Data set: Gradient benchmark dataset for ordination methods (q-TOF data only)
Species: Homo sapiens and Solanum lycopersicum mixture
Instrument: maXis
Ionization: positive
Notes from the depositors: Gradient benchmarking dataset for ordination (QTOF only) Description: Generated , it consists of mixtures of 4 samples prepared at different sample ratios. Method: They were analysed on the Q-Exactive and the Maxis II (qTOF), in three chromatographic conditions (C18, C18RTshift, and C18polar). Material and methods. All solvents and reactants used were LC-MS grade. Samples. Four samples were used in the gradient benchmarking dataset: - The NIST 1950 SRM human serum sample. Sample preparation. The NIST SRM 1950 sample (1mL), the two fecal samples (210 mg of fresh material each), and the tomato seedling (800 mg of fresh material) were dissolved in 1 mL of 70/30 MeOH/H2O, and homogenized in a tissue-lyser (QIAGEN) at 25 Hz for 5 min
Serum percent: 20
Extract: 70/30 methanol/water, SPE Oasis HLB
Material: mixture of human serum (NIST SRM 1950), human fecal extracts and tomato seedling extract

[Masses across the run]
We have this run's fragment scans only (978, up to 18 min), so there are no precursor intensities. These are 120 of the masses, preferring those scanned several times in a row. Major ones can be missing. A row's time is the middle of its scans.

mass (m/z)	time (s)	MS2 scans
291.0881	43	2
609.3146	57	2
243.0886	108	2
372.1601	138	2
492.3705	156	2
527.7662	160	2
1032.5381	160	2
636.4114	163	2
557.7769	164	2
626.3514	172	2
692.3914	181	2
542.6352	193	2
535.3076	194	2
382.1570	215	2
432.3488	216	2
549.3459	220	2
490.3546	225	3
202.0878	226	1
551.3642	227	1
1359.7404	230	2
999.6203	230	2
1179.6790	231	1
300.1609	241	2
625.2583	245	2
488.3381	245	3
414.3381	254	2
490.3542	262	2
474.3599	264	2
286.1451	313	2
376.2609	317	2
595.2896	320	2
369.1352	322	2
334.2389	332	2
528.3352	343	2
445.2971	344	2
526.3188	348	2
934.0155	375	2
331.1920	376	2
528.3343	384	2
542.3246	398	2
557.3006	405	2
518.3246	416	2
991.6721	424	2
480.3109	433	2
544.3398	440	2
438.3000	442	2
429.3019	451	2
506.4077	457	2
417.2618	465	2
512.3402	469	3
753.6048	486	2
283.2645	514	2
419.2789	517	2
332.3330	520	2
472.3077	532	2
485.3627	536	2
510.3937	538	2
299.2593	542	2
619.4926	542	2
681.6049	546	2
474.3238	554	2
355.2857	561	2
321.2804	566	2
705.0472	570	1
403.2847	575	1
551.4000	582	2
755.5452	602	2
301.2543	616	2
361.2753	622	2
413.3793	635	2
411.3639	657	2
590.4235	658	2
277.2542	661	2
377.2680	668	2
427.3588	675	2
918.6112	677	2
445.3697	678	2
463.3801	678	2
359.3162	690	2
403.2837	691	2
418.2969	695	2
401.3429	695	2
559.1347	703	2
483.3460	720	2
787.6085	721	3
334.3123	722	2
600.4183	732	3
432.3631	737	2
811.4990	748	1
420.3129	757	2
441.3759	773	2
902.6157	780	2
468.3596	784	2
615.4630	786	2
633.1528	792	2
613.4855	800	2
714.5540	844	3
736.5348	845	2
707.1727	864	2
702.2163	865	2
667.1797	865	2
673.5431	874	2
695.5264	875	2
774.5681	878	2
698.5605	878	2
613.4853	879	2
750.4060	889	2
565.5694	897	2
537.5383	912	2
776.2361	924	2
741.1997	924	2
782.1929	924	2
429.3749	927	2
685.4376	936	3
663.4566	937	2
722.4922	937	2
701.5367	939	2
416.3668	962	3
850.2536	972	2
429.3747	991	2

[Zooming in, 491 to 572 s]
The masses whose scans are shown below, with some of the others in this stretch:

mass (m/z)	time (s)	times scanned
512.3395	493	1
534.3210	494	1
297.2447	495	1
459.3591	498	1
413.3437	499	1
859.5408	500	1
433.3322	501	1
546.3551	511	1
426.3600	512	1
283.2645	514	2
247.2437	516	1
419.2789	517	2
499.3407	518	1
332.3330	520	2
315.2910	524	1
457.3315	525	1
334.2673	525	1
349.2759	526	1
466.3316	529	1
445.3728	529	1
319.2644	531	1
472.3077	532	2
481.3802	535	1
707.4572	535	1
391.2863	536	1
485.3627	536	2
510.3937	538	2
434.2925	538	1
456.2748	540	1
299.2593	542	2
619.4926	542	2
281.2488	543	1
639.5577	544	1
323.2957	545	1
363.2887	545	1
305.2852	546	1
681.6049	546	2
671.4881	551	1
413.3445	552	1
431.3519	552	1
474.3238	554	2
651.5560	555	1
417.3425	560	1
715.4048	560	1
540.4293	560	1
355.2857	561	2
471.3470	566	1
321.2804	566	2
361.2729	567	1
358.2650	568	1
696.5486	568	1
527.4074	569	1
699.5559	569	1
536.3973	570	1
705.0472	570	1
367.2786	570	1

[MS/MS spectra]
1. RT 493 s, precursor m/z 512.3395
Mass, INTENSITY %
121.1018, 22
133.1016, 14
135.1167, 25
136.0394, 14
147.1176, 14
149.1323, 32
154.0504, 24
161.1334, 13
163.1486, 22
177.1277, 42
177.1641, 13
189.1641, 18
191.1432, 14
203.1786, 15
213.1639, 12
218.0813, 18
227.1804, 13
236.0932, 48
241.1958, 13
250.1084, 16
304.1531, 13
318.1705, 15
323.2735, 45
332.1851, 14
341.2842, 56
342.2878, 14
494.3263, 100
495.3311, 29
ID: The ion is C31H46NO5+. Estimated probability 0.98. Likely class: Steroids and steroid derivatives.
Peak formulas, by exact mass:
- m/z 494.3263 C31H44NO4+ (loss of H2O)
- m/z 341.2842 C24H37O+
- m/z 332.1851 C19H26NO4+
- m/z 323.2735 C24H35+
- m/z 318.1705 C18H24NO4+
- m/z 250.1084 C13H16NO4+
- m/z 241.1958 C18H25+
- m/z 236.0932 C12H14NO4+
- m/z 227.1804 C17H23+
- m/z 218.0813 C12H12NO3+
- m/z 213.1639 C16H21+
- m/z 203.1786 C15H23+
- m/z 191.1432 C13H19O+
- m/z 189.1641 C14H21+
- m/z 177.1641 C13H21+
- m/z 177.1277 C12H17O+
- m/z 163.1486 C12H19+
- m/z 161.1334 C12H17+
- m/z 154.0504 C7H8NO3+
- m/z 149.1323 C11H17+
- m/z 147.1176 C11H15+
- m/z 136.0394 C7H6NO2+
- m/z 135.1167 C10H15+
- m/z 133.1016 C10H13+
- m/z 121.1018 C9H13+

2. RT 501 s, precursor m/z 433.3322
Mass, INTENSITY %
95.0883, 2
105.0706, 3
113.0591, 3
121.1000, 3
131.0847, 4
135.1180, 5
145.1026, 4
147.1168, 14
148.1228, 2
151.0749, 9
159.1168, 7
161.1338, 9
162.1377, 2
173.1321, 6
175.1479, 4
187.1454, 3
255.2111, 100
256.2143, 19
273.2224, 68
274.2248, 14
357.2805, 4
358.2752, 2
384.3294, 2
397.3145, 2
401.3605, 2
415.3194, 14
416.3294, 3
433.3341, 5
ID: The ion is C27H45O4+. Estimated probability 1.00.
Peak formulas, by exact mass:
- m/z 433.3341 C27H45O4+ (precursor)
- m/z 415.3194 C27H43O3+ (loss of H2O)
- m/z 357.2805 C24H37O2+ (loss of C3H8O2)
- m/z 273.2224 C19H29O+
- m/z 255.2111 C19H27+
- m/z 175.1479 C13H19+
- m/z 173.1321 C13H17+
- m/z 159.1168 C12H15+
- m/z 151.0749 C9H11O2+
- m/z 147.1168 C11H15+
- m/z 135.1180 C10H15+

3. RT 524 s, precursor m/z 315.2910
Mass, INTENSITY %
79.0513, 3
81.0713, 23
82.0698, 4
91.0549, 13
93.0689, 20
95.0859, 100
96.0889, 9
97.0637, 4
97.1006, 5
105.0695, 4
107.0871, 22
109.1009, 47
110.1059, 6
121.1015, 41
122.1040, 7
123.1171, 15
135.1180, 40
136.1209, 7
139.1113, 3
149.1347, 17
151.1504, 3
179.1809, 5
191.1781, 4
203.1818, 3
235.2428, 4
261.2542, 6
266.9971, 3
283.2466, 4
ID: Likely formula C19H38O3 ([M+H]+, ion C19H39O3+). Estimated probability 0.93.
Peak formulas, by exact mass:
- m/z 135.1180 C10H15+
- m/z 123.1171 C9H15+
- m/z 121.1015 C9H13+
- m/z 109.1009 C8H13+
- m/z 105.0695 C8H9+
- m/z 97.1006 C7H13+
- m/z 95.0859 C7H11+
- m/z 91.0549 C7H7+

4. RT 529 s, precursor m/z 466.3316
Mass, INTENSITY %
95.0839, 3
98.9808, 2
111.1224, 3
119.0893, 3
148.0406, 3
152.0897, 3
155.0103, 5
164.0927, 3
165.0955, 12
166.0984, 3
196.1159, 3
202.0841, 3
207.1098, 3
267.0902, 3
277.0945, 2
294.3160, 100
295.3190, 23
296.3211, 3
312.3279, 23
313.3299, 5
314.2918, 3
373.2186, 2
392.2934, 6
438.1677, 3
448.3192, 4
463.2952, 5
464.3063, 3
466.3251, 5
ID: Likely formula C23H48NO6P ([M+H]+, ion C23H49NO6P+). Estimated probability 0.94. Likely class: Glycerophospholipids.
Ranked candidates for C23H48NO6P [M+H]+:
- CCCCCCCCC=CCCCCCCCCNCCOP(=O)(O)OCC(O)CO (in silico): 0.09
- none of these: 0.91
Peak formulas, by exact mass:
- m/z 466.3251 C23H49NO6P+ (precursor)
- m/z 392.2934 C20H43NO4P+ (loss of C3H6O2)
- m/z 312.3279 C20H42NO+
- m/z 294.3160 C20H40N+
- m/z 155.0103 C3H8O5P+

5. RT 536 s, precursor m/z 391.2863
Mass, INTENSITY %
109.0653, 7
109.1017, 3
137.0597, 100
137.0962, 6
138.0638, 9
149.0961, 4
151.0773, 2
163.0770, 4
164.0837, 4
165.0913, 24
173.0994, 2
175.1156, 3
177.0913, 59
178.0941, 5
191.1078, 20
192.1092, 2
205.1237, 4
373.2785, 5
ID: The ion is C24H39O4+. Estimated probability 0.98.
Peak formulas, by exact mass:
- m/z 191.1078 C12H15O2+
- m/z 177.0913 C11H13O2+
- m/z 165.0913 C10H13O2+
- m/z 149.0961 C10H13O+
- m/z 137.0962 C9H13O+
- m/z 137.0597 C8H9O2+
- m/z 109.0653 C7H9O+

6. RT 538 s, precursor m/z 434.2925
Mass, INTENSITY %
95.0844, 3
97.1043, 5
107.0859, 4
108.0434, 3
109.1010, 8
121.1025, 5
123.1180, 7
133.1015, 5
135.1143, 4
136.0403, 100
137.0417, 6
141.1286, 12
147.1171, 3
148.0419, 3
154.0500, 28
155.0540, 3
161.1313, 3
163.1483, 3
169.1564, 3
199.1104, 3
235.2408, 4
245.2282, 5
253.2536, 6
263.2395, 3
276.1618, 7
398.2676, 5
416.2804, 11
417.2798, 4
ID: The ion is C25H40NO5+. Estimated probability 1.00. Likely class: Benzene and substituted derivatives.
Peak formulas, by exact mass:
- m/z 416.2804 C25H38NO4+ (loss of H2O)
- m/z 398.2676 C25H36NO3+ (loss of 2 H2O)
- m/z 253.2536 C17H33O+
- m/z 245.2282 C18H29+
- m/z 154.0500 C7H8NO3+
- m/z 141.1286 C9H17O+
- m/z 136.0403 C7H6NO2+
- m/z 133.1015 C10H13+
- m/z 123.1180 C9H15+
- m/z 109.1010 C8H13+
- m/z 107.0859 C8H11+

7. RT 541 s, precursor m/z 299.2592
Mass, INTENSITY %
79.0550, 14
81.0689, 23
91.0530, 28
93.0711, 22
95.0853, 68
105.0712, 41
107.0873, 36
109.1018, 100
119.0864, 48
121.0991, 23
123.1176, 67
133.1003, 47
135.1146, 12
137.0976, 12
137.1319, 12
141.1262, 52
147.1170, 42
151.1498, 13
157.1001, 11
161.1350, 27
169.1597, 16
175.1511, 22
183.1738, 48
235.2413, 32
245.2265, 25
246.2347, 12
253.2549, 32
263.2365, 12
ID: Ion formula probably C18H35O3+. This ion alone may not settle the call. Estimated probability 0.90.
Peak formulas, by exact mass:
- m/z 263.2365 C18H31O+ (loss of 2 H2O)
- m/z 246.2347 C18H30+•
- m/z 245.2265 C18H29+ (loss of 3 H2O)
- m/z 235.2413 C17H31+ (loss of CH2O2 + H2O)
- m/z 183.1738 C12H23O+
- m/z 169.1597 C11H21O+
- m/z 147.1170 C11H15+
- m/z 137.1319 C10H17+
- m/z 123.1176 C9H15+
- m/z 119.0864 C9H11+
- m/z 109.1018 C8H13+
- m/z 95.0853 C7H11+
- m/z 79.0550 C6H7+

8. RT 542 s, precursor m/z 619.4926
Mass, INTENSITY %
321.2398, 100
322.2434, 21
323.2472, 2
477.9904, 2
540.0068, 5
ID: Ion formula probably C36H68NaO6+. Estimated probability 0.82.
Peak formulas, by exact mass:
- m/z 321.2398 C18H34NaO3+

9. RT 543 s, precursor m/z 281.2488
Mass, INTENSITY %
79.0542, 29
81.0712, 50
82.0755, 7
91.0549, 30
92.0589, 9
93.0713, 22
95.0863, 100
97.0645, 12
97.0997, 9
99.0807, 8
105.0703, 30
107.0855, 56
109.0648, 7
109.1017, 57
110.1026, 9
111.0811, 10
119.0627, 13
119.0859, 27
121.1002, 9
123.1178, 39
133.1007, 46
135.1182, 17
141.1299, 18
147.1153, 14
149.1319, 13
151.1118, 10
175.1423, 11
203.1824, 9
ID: The ion is C18H33O2+. Estimated probability 1.00. Likely class: Fatty Acyls.
Peak formulas, by exact mass:
- m/z 151.1118 C10H15O+
- m/z 149.1319 C11H17+
- m/z 133.1007 C10H13+
- m/z 123.1178 C9H15+
- m/z 119.0859 C9H11+
- m/z 111.0811 C7H11O+
- m/z 109.1017 C8H13+
- m/z 109.0648 C7H9O+
- m/z 107.0855 C8H11+
- m/z 105.0703 C8H9+
- m/z 99.0807 C6H11O+
- m/z 97.0645 C6H9O+
- m/z 95.0863 C7H11+
- m/z 91.0549 C7H7+
- m/z 79.0542 C6H7+

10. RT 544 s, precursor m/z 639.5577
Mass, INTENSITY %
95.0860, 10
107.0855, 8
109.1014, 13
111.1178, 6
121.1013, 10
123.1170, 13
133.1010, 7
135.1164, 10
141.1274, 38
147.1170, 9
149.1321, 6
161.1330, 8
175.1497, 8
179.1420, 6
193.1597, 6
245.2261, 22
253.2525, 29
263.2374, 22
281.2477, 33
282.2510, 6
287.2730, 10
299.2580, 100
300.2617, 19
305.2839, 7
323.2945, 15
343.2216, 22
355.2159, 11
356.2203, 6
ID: Candidate ion formulas, none certain: C39H75O6+, score 0.67. The first would be C39H74O6 as [M+H]+. Under C39H75O6+: peaks explained: 323.2945 C21H39O2+, 305.2839 C21H37O+, 299.2580 C18H35O3+, 287.2730 C21H35+, 281.2477 C18H33O2+, 263.2374 C18H31O+, 253.2525 C17H33O+, 245.2261 C18H29+, 193.1597 C13H21O+, 161.1330 C12H17+, 149.1321 C11H17+, 147.1170 C11H15+, 141.1274 C9H17O+, 135.1164 C10H15+, 133.1010 C10H13+, 123.1170 C9H15+, 121.1013 C9H13+, 111.1178 C8H15+, 109.1014 C8H13+, 107.0855 C8H11+, 95.0860 C7H11+.

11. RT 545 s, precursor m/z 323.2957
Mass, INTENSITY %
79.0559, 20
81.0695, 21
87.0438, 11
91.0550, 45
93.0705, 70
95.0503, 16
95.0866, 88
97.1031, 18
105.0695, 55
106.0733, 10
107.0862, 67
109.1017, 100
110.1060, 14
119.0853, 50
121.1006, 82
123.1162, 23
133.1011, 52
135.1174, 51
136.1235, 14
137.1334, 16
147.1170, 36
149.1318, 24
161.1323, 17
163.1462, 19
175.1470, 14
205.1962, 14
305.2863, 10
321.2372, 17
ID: The ion is C21H39O2+. Estimated probability 0.97.
Peak formulas, by exact mass:
- m/z 205.1962 C15H25+
- m/z 161.1323 C12H17+
- m/z 149.1318 C11H17+
- m/z 147.1170 C11H15+
- m/z 137.1334 C10H17+
- m/z 135.1174 C10H15+
- m/z 133.1011 C10H13+
- m/z 123.1162 C9H15+
- m/z 121.1006 C9H13+
- m/z 119.0853 C9H11+
- m/z 109.1017 C8H13+
- m/z 107.0862 C8H11+
- m/z 105.0695 C8H9+
- m/z 95.0866 C7H11+
- m/z 93.0705 C7H9+
- m/z 91.0550 C7H7+
- m/z 87.0438 C4H7O2+
- m/z 81.0695 C6H9+

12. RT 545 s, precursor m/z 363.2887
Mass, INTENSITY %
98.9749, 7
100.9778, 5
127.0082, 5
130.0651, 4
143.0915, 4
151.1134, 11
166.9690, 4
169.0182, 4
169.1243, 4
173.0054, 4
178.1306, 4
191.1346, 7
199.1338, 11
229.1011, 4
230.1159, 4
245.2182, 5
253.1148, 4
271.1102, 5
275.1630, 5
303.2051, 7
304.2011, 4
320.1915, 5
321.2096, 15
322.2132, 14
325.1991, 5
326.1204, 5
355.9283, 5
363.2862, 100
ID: The ion is C21H40NaO3+. This ion alone may not settle the call.

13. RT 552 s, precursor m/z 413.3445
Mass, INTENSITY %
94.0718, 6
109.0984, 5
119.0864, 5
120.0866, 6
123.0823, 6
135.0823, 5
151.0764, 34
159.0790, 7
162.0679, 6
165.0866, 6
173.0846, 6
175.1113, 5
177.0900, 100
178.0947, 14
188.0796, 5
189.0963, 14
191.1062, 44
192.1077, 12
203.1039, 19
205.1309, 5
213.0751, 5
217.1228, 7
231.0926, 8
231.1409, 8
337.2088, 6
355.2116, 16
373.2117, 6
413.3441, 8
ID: Ion formula probably C28H45O2+. A better scan would help confirm this.

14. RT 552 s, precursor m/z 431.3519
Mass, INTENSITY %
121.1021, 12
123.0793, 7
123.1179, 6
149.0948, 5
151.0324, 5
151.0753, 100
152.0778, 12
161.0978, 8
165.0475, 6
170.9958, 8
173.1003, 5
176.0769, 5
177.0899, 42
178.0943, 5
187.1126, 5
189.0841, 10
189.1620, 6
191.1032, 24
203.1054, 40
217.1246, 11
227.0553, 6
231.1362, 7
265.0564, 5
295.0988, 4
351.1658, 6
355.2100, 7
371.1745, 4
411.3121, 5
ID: Ion formula probably C28H47O3+. A better scan would help confirm this.

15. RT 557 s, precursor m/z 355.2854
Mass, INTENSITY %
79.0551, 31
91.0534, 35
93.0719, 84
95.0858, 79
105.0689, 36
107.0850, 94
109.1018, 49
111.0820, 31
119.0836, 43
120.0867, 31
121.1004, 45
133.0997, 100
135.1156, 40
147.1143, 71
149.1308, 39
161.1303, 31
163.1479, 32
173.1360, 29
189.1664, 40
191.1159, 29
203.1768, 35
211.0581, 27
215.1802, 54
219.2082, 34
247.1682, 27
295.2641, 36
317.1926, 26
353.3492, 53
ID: Ion formula probably C21H39O4+. Much of the strong signal is not assigned to this ion.

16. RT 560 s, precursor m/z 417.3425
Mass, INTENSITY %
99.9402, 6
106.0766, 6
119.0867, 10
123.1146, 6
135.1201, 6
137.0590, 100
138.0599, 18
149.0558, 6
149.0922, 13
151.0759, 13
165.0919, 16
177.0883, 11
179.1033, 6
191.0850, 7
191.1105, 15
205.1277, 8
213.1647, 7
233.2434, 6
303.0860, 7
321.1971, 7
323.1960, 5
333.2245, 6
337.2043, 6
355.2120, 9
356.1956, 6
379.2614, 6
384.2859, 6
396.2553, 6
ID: Fragments with one fitting formula: 165.0919 C10H13O2+, 149.0922 C5H13N2O3+.

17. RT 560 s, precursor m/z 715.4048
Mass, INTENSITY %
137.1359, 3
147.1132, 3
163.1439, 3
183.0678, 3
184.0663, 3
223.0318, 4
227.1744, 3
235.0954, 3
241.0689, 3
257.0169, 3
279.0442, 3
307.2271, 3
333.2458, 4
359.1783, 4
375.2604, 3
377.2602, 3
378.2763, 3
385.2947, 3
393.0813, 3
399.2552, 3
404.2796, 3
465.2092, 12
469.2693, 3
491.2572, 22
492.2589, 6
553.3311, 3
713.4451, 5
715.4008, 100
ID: Fragments with one fitting formula: 163.1439 C7H19N2O2+, 147.1132 C6H15N2O2+.

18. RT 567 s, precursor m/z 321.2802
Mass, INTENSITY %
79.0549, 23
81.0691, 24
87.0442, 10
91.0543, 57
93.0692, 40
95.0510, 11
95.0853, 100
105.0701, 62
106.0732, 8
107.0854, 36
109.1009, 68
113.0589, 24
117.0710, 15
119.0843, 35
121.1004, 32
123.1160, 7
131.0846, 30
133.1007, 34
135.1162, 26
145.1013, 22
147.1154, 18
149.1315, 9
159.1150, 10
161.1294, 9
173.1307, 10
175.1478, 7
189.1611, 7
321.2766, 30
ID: Likely formula C21H36O2 ([M+H]+, ion C21H37O2+). Estimated probability 0.90.
Ranked candidates for C21H36O2 [M+H]+:
- pregnanediol, CC(O)C1CCC2C3CCC4CC(O)CCC4(C)C3CCC12C: 0.12
- bolasterone m, CC1CC2CC(O)CCC2(C)C2CCC3(C)C(CCC3(C)O)C12: 0.06
- CC12CCCC(CO)C1CCC1C2CCC2(C)C1CCC2(C)O: 0.04
- none of these: 0.78
Peak formulas, by exact mass:
- m/z 321.2766 C21H37O2+ (precursor)
- m/z 175.1478 C13H19+
- m/z 145.1013 C11H13+
- m/z 135.1162 C10H15+
- m/z 133.1007 C10H13+
- m/z 117.0710 C9H9+
- m/z 109.1009 C8H13+
- m/z 107.0854 C8H11+
- m/z 105.0701 C8H9+
- m/z 95.0853 C7H11+
- m/z 93.0692 C7H9+
- m/z 91.0543 C7H7+
- m/z 87.0442 C4H7O2+
- m/z 81.0691 C6H9+
- m/z 79.0549 C6H7+

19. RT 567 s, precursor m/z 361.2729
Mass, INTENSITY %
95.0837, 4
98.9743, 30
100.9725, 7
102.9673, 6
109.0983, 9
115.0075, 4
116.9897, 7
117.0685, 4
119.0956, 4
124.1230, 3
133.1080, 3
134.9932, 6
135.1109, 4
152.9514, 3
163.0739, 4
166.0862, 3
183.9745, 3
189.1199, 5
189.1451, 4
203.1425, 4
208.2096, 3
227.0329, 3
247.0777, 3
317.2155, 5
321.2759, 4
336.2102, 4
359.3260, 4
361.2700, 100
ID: Ion formula probably C21H38NaO3+. This ion alone may not settle the call.

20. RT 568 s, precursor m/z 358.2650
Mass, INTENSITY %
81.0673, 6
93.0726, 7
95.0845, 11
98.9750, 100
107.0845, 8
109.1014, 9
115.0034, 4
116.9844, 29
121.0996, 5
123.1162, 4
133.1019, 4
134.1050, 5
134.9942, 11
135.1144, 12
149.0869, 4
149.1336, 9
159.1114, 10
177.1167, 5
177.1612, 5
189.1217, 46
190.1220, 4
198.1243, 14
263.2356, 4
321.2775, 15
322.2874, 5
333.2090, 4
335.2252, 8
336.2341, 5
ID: Fragments with one fitting formula: 149.1336 C11H17+, 109.1014 C8H13+.

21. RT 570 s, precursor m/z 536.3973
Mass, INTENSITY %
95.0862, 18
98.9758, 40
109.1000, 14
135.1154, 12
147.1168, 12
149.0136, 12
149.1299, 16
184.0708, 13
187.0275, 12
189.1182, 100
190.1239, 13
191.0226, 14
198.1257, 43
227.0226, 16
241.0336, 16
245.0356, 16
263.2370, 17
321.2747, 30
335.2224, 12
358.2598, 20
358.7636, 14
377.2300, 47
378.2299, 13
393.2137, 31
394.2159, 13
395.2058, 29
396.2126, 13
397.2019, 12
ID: Fragments with one fitting formula: 147.1168 C11H15+, 95.0862 C7H11+.

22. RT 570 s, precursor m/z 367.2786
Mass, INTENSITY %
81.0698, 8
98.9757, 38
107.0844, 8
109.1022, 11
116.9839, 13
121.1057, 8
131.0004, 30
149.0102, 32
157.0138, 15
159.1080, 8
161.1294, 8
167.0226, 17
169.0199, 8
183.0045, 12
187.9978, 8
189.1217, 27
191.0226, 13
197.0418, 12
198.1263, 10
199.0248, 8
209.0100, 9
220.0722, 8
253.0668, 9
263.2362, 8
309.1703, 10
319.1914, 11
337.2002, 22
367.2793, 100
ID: Fragments with one fitting formula: 157.0138 C6H5O5+, 109.1022 C8H13+, 81.0698 C6H9+.

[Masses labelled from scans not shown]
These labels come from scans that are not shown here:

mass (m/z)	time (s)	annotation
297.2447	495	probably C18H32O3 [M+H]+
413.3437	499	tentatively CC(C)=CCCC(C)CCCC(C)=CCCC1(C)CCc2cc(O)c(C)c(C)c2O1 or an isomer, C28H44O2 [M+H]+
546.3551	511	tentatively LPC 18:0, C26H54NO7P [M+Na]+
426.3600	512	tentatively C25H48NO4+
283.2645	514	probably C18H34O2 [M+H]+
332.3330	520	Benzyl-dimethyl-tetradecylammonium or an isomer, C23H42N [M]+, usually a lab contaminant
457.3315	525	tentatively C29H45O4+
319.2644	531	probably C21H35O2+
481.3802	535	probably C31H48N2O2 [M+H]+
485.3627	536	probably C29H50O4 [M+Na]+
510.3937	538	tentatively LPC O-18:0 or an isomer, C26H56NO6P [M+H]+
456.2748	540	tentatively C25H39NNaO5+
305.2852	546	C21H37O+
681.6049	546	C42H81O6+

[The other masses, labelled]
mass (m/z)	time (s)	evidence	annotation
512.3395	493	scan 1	C31H46NO5+
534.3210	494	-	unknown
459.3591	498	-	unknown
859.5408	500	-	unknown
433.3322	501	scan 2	C27H45O4+
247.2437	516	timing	probably [M+H-2H2O]+ of the molecule that gives 283.2645 (C18H34O2)
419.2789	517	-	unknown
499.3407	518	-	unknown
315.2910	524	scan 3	probably C19H38O3 [M+H]+
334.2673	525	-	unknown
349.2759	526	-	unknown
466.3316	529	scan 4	probably C23H48NO6P [M+H]+
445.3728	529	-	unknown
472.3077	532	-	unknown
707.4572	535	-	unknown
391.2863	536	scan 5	C24H39O4+
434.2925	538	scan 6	C25H40NO5+
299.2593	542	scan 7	tentatively C18H35O3+
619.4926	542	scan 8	tentatively C36H68NaO6+
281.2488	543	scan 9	C18H33O2+
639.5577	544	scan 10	unknown
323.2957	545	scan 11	C21H39O2+
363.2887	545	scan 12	probably C21H40NaO3+
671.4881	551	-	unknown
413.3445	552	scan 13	tentatively C28H45O2+
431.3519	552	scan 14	tentatively C28H47O3+
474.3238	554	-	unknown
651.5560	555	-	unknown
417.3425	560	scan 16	unknown
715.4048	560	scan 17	unknown
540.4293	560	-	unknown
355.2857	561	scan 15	tentatively C21H39O4+ (the spectrum may be mixed)
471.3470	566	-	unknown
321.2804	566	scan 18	probably C21H36O2 [M+H]+
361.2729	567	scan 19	tentatively C21H38NaO3+
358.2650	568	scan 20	unknown
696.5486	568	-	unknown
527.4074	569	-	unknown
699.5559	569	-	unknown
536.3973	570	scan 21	unknown
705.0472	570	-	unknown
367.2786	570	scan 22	unknown

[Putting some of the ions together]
- At 514 s, 2 masses probably come from one molecule, C18H34O2: 283.2645 [M+H]+ and 247.2437 [M+H-2H2O]+.